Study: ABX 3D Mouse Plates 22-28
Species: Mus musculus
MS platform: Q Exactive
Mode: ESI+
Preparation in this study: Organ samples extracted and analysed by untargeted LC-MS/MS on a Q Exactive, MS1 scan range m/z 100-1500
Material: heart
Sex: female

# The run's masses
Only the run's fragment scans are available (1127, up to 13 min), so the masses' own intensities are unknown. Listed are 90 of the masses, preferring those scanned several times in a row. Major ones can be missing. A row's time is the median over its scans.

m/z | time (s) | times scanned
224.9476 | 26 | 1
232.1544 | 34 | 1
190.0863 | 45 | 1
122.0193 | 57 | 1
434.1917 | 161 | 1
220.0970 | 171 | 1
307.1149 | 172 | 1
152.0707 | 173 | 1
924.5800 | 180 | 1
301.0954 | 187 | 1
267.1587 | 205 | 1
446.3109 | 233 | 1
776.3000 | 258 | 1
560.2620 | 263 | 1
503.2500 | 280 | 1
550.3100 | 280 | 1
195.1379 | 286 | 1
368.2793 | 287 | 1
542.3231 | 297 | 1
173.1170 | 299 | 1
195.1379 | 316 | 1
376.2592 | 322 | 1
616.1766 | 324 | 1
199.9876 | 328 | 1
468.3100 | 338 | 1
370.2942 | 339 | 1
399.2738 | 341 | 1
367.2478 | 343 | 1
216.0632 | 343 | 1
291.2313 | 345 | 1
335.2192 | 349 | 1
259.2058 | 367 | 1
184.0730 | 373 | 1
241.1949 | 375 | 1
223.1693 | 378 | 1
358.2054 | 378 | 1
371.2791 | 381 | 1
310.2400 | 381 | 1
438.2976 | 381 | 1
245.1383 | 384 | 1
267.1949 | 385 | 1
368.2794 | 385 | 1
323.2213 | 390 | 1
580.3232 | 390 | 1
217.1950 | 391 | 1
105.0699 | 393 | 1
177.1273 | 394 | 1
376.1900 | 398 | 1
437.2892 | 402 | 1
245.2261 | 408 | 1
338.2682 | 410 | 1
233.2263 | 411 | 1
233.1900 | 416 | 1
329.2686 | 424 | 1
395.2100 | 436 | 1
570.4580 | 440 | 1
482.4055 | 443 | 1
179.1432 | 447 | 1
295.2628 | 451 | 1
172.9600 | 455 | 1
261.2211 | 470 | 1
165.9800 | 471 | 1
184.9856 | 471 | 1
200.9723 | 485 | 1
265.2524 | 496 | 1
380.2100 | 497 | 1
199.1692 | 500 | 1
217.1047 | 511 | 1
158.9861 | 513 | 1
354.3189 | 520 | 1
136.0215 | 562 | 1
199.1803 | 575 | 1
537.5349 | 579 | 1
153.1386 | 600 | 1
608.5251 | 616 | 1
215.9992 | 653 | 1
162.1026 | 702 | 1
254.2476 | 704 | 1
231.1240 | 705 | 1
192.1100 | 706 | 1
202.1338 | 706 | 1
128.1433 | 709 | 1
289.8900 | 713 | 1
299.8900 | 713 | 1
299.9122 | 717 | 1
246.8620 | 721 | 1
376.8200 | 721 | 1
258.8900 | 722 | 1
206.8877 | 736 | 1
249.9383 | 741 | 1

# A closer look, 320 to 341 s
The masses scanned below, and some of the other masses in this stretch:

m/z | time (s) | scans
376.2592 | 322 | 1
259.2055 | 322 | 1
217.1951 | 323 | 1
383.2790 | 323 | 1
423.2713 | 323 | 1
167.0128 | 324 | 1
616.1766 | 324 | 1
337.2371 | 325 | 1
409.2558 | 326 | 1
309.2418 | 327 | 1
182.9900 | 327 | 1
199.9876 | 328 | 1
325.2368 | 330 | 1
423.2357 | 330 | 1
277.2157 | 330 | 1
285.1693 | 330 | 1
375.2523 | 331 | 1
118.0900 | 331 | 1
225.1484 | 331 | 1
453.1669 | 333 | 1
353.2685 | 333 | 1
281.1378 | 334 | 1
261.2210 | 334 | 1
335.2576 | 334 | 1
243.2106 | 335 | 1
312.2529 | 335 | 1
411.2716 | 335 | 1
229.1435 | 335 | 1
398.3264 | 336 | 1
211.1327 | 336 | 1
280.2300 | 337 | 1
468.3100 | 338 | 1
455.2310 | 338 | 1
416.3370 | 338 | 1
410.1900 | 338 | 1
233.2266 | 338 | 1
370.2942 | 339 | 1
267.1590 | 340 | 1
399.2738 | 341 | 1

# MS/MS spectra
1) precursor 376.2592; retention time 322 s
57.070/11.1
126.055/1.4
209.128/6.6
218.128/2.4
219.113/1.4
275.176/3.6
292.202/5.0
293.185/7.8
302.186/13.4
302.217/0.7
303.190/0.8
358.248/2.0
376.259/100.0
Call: Likely CC(C)(C)C(=O)Nc1cc(NC(=O)C(C)(C)C)cc(NC(=O)C(C)(C)C)c1 (C21H33N3O3, [M+H]+). Estimated probability 0.74.
Peak assignments: 57.070 C4H9+ (piece *C(C)(C)C); 126.055 C6H8NO2+; 209.128 C11H17N2O2+; 218.128 C12H16N3O+; 219.113 C12H15N2O2+; 275.176 C16H23N2O2+ (piece *c1cc(NC(=O)C(C)(C)C)cc(NC(=O)C(C)(C)C)c1); 292.202 C16H26N3O2+ (piece *Nc1cc(NC(=O)C(C)(C)C)cc(NC(=O)C(C)(C)C)c1); 293.185 C16H25N2O3+ (loss of C5H9N); 302.186 C17H24N3O2+ (loss of C4H10O); 358.248 C21H32N3O2+ (loss of H2O); 376.259 C21H34N3O3+ (precursor)
Chance of each structure for C21H33N3O3 [M+H]+: 74% CC(C)(C)C(=O)Nc1cc(NC(=O)C(C)(C)C)cc(NC(=O)C(C)(C)C)c1; 26% other

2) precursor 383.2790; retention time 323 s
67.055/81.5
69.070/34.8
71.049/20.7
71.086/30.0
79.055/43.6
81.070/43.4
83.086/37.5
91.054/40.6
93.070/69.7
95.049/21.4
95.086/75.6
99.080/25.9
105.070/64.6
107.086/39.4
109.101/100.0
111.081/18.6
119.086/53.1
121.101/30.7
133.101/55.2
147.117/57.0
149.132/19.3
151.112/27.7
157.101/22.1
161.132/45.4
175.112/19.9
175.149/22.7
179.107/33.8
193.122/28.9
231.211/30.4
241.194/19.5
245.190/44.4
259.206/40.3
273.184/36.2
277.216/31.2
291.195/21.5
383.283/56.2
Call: Candidate ion formulas, none certain: C22H39O5+ 0.72. If C22H39O5+: assigned ions: 277.216 C18H29O2+, 231.211 C17H27+, 193.122 C12H17O2+, 179.107 C11H15O2+, 175.149 C13H19+, 175.112 C12H15O+, 161.132 C12H17+, 157.101 C12H13+, 151.112 C10H15O+, 149.132 C11H17+, 147.117 C11H15+, 133.101 C10H13+, 121.101 C9H13+, 119.086 C9H11+, 111.081 C7H11O+, 109.101 C8H13+, 107.086 C8H11+, 105.070 C8H9+, 99.080 C6H11O+, 95.086 C7H11+, 95.049 C6H7O+, 93.070 C7H9+, 91.054 C7H7+, 83.086 C6H11+, 81.070 C6H9+, 79.055 C6H7+, 71.086 C5H11+, 71.049 C4H7O+, 69.070 C5H9+, 67.055 C5H7+.

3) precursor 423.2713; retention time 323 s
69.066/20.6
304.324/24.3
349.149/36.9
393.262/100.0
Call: Ion formula probably C22H40NaO6+. Estimated probability 0.85.
Peak assignments: 393.262 C21H38NaO5+ (loss of CH2O)
Chance of each structure for C22H40O6 [M+Na]+: 7% methyl 8-[5-(2-acetyloxyoctyl)-1,3-dioxolan-4-yl]octanoate, CCCCCCC(CC1OCOC1CCCCCCCC(=O)OC)OC(C)=O; 4% COCCCCCCC=CCCCCCCCC(=O)OCC(CO)OC(C)=O; 3% CCCCCCCCCCCCOCC1OC2OC(C)(C)OC2C2OCOC12; 86% other

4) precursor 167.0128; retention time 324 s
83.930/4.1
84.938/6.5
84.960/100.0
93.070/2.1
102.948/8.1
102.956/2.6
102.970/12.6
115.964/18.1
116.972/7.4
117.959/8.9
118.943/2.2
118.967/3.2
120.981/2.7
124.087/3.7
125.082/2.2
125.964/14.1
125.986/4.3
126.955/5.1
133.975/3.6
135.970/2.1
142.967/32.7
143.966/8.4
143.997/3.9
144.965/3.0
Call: Reads as inorganic or metal-containing ion. Estimated probability 0.80.

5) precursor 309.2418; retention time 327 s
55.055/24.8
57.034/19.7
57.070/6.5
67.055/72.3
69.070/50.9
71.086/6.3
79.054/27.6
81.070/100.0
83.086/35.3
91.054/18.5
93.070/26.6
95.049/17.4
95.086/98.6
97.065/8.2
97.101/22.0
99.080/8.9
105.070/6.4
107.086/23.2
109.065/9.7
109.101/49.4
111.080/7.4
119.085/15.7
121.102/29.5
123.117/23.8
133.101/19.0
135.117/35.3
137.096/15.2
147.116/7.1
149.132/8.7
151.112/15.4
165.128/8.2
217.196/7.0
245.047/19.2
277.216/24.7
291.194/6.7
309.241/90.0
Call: Tentatively the lipid FA 18:3;O methyl ester (C19H32O3, [M+H]+). Estimated probability 0.62.
Peak assignments: 55.055 C4H7+; 57.034 C3H5O+; 57.070 C4H9+; 67.055 C5H7+; 69.070 C5H9+; 71.086 C5H11+; 79.054 C6H7+; 81.070 C6H9+; 83.086 C6H11+; 91.054 C7H7+; 93.070 C7H9+; 95.049 C6H7O+; 95.086 C7H11+; 97.065 C6H9O+; 97.101 C7H13+; 99.080 C6H11O+; 105.070 C8H9+; 107.086 C8H11+; 109.065 C7H9O+; 109.101 C8H13+; 111.080 C7H11O+; 119.085 C9H11+; 121.102 C9H13+; 123.117 C9H15+; 133.101 C10H13+; 135.117 C10H15+; 137.096 C9H13O+; 147.116 C11H15+; 149.132 C11H17+; 151.112 C10H15O+; 165.128 C11H17O+; 217.196 C16H25+ (loss of C3H8O3); 277.216 C18H29O2+ (loss of CH4O); 309.241 C19H33O3+ (precursor)

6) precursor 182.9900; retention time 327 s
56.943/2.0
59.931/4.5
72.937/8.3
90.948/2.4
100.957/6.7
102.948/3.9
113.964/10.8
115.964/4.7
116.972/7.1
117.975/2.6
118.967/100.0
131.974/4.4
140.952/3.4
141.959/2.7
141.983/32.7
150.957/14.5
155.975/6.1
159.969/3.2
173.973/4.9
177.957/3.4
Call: Reads as inorganic or metal-containing ion. Estimated probability 0.80.

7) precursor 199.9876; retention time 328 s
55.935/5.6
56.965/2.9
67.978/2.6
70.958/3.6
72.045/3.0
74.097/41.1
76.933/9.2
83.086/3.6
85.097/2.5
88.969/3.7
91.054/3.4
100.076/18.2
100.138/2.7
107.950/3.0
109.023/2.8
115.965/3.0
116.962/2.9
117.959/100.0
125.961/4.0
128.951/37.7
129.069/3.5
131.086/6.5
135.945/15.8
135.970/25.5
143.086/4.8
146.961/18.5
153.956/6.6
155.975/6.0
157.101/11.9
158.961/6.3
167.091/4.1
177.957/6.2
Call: Reads as inorganic or metal-containing ion. Estimated probability 0.80.

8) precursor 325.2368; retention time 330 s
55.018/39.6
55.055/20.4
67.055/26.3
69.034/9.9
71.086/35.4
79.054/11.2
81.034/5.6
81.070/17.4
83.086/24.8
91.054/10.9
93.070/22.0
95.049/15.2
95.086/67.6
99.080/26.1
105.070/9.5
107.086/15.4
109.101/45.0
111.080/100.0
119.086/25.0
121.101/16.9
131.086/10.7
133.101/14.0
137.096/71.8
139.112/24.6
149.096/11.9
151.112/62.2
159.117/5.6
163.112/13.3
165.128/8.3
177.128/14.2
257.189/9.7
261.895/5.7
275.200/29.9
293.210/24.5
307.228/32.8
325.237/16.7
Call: Tentatively the lipid FA 18:3;O2 methyl ester (C19H32O4, [M+H]+). Estimated probability 0.52.
Peak assignments: 55.018 C3H3O+; 55.055 C4H7+; 67.055 C5H7+; 69.034 C4H5O+; 71.086 C5H11+; 79.054 C6H7+; 81.034 C5H5O+; 81.070 C6H9+; 83.086 C6H11+; 91.054 C7H7+; 93.070 C7H9+; 95.049 C6H7O+; 95.086 C7H11+; 99.080 C6H11O+; 105.070 C8H9+; 107.086 C8H11+; 109.101 C8H13+; 111.080 C7H11O+; 119.086 C9H11+; 121.101 C9H13+; 131.086 C10H11+; 133.101 C10H13+; 137.096 C9H13O+; 139.112 C9H15O+; 149.096 C10H13O+; 151.112 C10H15O+; 159.117 C12H15+; 163.112 C11H15O+; 165.128 C11H17O+; 177.128 C12H17O+; 257.189 C18H25O+; 275.200 C18H27O2+; 293.210 C18H29O3+ (loss of CH4O); 307.228 C19H31O3+ (loss of H2O); 325.237 C19H33O4+ (precursor)

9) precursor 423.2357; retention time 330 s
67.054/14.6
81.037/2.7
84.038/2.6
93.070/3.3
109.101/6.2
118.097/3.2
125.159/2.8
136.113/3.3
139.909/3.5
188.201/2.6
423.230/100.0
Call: Low-mass fragments fit 118.097 C4H12N3O+, 109.101 C8H13+, 93.070 C7H9+, 67.054 C5H7+.

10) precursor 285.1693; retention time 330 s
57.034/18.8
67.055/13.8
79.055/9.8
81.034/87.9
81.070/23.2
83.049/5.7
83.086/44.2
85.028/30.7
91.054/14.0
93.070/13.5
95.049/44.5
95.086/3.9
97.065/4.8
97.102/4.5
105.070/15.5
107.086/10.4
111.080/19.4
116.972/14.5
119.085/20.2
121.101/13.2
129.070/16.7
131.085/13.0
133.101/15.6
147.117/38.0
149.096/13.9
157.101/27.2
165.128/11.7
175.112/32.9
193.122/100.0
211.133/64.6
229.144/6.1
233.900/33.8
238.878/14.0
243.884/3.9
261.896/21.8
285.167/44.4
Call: Likely formula C15H24O5 ([M+H]+, ion C15H25O5+). Estimated probability 0.72.
Peak assignments: 57.034 C3H5O+; 67.055 C5H7+; 79.055 C6H7+; 81.034 C5H5O+; 81.070 C6H9+; 83.049 C5H7O+; 83.086 C6H11+; 85.028 C4H5O2+; 91.054 C7H7+; 93.070 C7H9+; 95.049 C6H7O+; 97.065 C6H9O+; 97.102 C7H13+; 105.070 C8H9+; 107.086 C8H11+; 111.080 C7H11O+; 119.085 C9H11+; 121.101 C9H13+; 129.070 C10H9+; 131.085 C10H11+; 133.101 C10H13+; 147.117 C11H15+; 149.096 C10H13O+; 157.101 C12H13+; 165.128 C11H17O+; 175.112 C12H15O+; 193.122 C12H17O2+ (loss of C3H8O3); 211.133 C12H19O3+ (loss of C3H6O2); 229.144 C12H21O4+ (loss of C3H4O); 285.167 C15H25O5+ (precursor)
Chance of each structure for C15H24O5 [M+H]+: 11% O=C(CCCCCCCc1ccco1)OCC(O)CO (in silico); 10% CCC=CCC1C(=O)CCC1CC(=O)OCC(O)CO; 79% other

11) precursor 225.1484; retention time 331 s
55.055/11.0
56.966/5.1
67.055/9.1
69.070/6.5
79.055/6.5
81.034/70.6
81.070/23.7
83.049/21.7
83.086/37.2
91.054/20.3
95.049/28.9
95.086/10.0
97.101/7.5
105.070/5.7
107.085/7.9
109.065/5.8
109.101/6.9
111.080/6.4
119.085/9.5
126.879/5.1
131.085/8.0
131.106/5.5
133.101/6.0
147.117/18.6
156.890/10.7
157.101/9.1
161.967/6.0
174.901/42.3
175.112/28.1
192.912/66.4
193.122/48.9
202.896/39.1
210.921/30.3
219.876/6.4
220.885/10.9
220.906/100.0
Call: Likely formula C13H20O3 ([M+H]+, ion C13H21O3+). Estimated probability 0.96.
Peak assignments: 55.055 C4H7+; 67.055 C5H7+; 69.070 C5H9+; 79.055 C6H7+; 81.034 C5H5O+; 81.070 C6H9+; 83.049 C5H7O+; 83.086 C6H11+; 91.054 C7H7+; 95.049 C6H7O+; 95.086 C7H11+; 97.101 C7H13+; 105.070 C8H9+; 107.085 C8H11+; 109.065 C7H9O+; 109.101 C8H13+; 111.080 C7H11O+; 119.085 C9H11+; 131.085 C10H11+; 131.106 C7H15O2+ (loss of C6H6O); 133.101 C10H13+ (loss of C3H8O3); 147.117 C11H15+ (loss of C2H6O3); 157.101 C12H13+; 175.112 C12H15O+; 193.122 C12H17O2+ (loss of CH4O)
Chance of each structure for C13H20O3 [M+H]+: 28% methyl 8-(furan-2-yl)octanoate, COC(=O)CCCCCCCc1ccco1; 4% 1-(furan-2-yl)-6-methoxy-6-methylheptan-3-one, COC(C)(C)CCC(=O)CCc1ccco1; 68% other

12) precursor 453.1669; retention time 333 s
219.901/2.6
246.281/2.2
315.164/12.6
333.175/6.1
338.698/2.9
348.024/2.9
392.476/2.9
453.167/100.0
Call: Ion formula probably C24H30KO6+. Another ion of the same compound would help confirm this.

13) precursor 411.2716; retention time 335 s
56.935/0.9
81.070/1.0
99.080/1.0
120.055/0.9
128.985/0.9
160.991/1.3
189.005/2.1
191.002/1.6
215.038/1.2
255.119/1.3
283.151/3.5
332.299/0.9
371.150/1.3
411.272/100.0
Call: Low-mass fragments fit 120.055 C6H6N3+, 99.080 C6H11O+, 81.070 C6H9+.

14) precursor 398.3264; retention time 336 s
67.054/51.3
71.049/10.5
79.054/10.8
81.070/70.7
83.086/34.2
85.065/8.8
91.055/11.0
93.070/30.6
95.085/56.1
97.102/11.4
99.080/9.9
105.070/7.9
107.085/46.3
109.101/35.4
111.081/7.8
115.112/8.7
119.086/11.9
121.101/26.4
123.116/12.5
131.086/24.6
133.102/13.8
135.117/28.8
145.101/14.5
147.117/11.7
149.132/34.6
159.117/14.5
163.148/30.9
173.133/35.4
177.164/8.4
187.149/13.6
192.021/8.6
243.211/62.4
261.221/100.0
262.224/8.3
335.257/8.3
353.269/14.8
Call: Ion formula probably C23H44NO4+. Estimated probability 0.88.
Peak assignments: 67.054 C5H7+; 71.049 C4H7O+; 79.054 C6H7+; 81.070 C6H9+; 83.086 C6H11+; 85.065 C5H9O+; 91.055 C7H7+; 93.070 C7H9+; 95.085 C7H11+; 97.102 C7H13+; 99.080 C6H11O+; 105.070 C8H9+; 107.085 C8H11+; 109.101 C8H13+; 111.081 C7H11O+; 115.112 C7H15O+; 119.086 C9H11+; 121.101 C9H13+; 123.116 C9H15+; 131.086 C10H11+; 133.102 C10H13+; 135.117 C10H15+; 145.101 C11H13+; 147.117 C11H15+; 149.132 C11H17+; 159.117 C12H15+; 163.148 C12H19+; 173.133 C13H17+; 177.164 C13H21+; 187.149 C14H19+; 335.257 C21H35O3+; 353.269 C21H37O4+ (loss of C2H7N)

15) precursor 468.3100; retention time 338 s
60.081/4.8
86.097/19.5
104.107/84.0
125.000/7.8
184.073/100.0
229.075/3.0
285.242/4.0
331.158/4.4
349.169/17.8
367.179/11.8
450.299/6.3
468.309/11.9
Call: [M]+ of LPC 14:0, C22H47NO7P; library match, given at the level the spectrum supports.
Peak assignments: 60.081 C3H10N+; 86.097 C5H12N+; 104.107 C5H14NO+; 125.000 C2H6O4P+; 184.073 C5H15NO4P+; 285.242 C17H33O3+; 450.299 C22H45NO6P+ (loss of H2O); 468.309 C22H47NO7P+ (precursor)

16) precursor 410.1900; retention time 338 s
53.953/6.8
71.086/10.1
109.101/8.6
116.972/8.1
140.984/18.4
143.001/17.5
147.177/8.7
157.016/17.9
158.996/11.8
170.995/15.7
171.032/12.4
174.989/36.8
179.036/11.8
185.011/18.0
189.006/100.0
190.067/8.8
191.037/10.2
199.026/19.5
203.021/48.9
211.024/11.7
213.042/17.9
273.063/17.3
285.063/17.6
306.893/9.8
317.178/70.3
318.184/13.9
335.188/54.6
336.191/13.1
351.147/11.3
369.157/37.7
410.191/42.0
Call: Low-mass fragments fit 109.101 C8H13+, 71.086 C5H11+.

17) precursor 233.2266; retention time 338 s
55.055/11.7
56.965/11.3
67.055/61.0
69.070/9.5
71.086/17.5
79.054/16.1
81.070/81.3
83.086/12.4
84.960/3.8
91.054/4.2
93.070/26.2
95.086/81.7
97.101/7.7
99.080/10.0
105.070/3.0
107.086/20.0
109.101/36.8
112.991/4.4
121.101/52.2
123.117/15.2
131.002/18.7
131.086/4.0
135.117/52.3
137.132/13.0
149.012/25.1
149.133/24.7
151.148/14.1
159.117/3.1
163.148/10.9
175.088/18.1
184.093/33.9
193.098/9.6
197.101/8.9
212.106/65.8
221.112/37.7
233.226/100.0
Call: The ion is C17H29+. Estimated probability 1.00.
Peak assignments: 55.055 C4H7+; 67.055 C5H7+; 69.070 C5H9+; 71.086 C5H11+; 79.054 C6H7+; 81.070 C6H9+; 83.086 C6H11+; 91.054 C7H7+; 93.070 C7H9+; 95.086 C7H11+; 97.101 C7H13+; 107.086 C8H11+; 109.101 C8H13+; 121.101 C9H13+; 123.117 C9H15+; 135.117 C10H15+ (loss of C7H14); 137.132 C10H17+ (loss of C7H12); 149.133 C11H17+ (loss of C6H12); 151.148 C11H19+ (loss of C6H10); 163.148 C12H19+ (loss of C5H10); 233.226 C17H29+ (precursor)
Chance of each structure for C17H30O [M+H-H2O]+: 7% heptadeca-7,9,12-trien-6-ol, CCCCC=CCC=CC=CC(O)CCCCC; 4% C=CCCCCCC(O)C=CC=CCCCCC (in silico); 89% other

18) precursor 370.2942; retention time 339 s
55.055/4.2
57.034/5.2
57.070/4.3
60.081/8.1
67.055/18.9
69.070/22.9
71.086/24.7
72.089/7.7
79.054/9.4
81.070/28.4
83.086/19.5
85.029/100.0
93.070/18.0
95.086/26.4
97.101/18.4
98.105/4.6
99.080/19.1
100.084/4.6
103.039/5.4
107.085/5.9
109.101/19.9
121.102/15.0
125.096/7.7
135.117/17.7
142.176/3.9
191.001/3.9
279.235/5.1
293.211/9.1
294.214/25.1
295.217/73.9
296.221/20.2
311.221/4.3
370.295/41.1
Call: CAR 14:1, C21H39NO4, [M+H]+; acylcarnitine by its class-specific fragments.
Peak assignments: 55.055 C4H7+; 57.034 C3H5O+; 57.070 C4H9+; 60.081 C3H10N+; 67.055 C5H7+; 69.070 C5H9+; 71.086 C5H11+; 79.054 C6H7+; 81.070 C6H9+; 83.086 C6H11+; 85.029 C4H5O2+; 93.070 C7H9+; 95.086 C7H11+; 97.101 C7H13+; 99.080 C6H11O+; 103.039 C4H7O3+; 107.085 C8H11+; 109.101 C8H13+; 121.102 C9H13+; 125.096 C8H13O+; 135.117 C10H15+; 293.211 C18H29O3+; 311.221 C18H31O4+ (loss of C3H9N); 370.295 C21H40NO4+ (precursor)

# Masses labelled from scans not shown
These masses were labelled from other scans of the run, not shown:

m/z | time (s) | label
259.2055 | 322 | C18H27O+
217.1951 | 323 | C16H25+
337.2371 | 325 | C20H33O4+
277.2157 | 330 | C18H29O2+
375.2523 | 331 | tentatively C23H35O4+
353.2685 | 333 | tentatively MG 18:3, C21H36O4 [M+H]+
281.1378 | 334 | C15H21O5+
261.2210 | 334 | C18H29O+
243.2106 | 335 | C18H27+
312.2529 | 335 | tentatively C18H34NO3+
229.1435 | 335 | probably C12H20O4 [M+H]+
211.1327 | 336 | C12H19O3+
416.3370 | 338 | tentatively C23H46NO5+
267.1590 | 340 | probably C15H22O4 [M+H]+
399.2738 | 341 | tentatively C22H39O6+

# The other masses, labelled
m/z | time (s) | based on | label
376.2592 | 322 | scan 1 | likely CC(C)(C)C(=O)Nc1cc(NC(=O)C(C)(C)C)cc(NC(=O)C(C)(C)C)c1, C21H33N3O3 [M+H]+, usually a lab contaminant
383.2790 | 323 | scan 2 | not assigned
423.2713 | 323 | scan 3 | tentatively C22H40NaO6+
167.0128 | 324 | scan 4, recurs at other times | probably an inorganic or metal-containing ion (perhaps background, or a peak's tail)
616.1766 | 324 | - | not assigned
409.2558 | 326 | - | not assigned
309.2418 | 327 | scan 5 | tentatively FA 18:3;O methyl ester, C19H32O3 [M+H]+
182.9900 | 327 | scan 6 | probably an inorganic or metal-containing ion
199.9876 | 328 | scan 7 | probably an inorganic or metal-containing ion
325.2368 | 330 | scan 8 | tentatively FA 18:3;O2 methyl ester, C19H32O4 [M+H]+
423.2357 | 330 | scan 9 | not assigned
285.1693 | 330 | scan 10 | probably C15H24O5 [M+H]+
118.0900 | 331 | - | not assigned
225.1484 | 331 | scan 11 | probably C13H20O3 [M+H]+
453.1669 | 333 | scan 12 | tentatively C24H30KO6+
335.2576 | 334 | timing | probably [M+H-H2O]+ of the molecule that gives 353.2685 (tentatively MG 18:3)
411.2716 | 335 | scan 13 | not assigned
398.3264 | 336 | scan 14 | tentatively C23H44NO4+
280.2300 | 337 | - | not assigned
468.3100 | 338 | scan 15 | putatively LPC 14:0, C22H47NO7P [M]+
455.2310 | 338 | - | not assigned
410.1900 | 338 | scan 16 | not assigned
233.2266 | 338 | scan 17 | C17H29+
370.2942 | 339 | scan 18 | CAR 14:1, C21H39NO4 [M+H]+

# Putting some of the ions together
- At 333 s, 2 masses probably come from one molecule, tentatively MG 18:3 (C21H36O4): 353.2685 [M+H]+ and 335.2576 [M+H-H2O]+.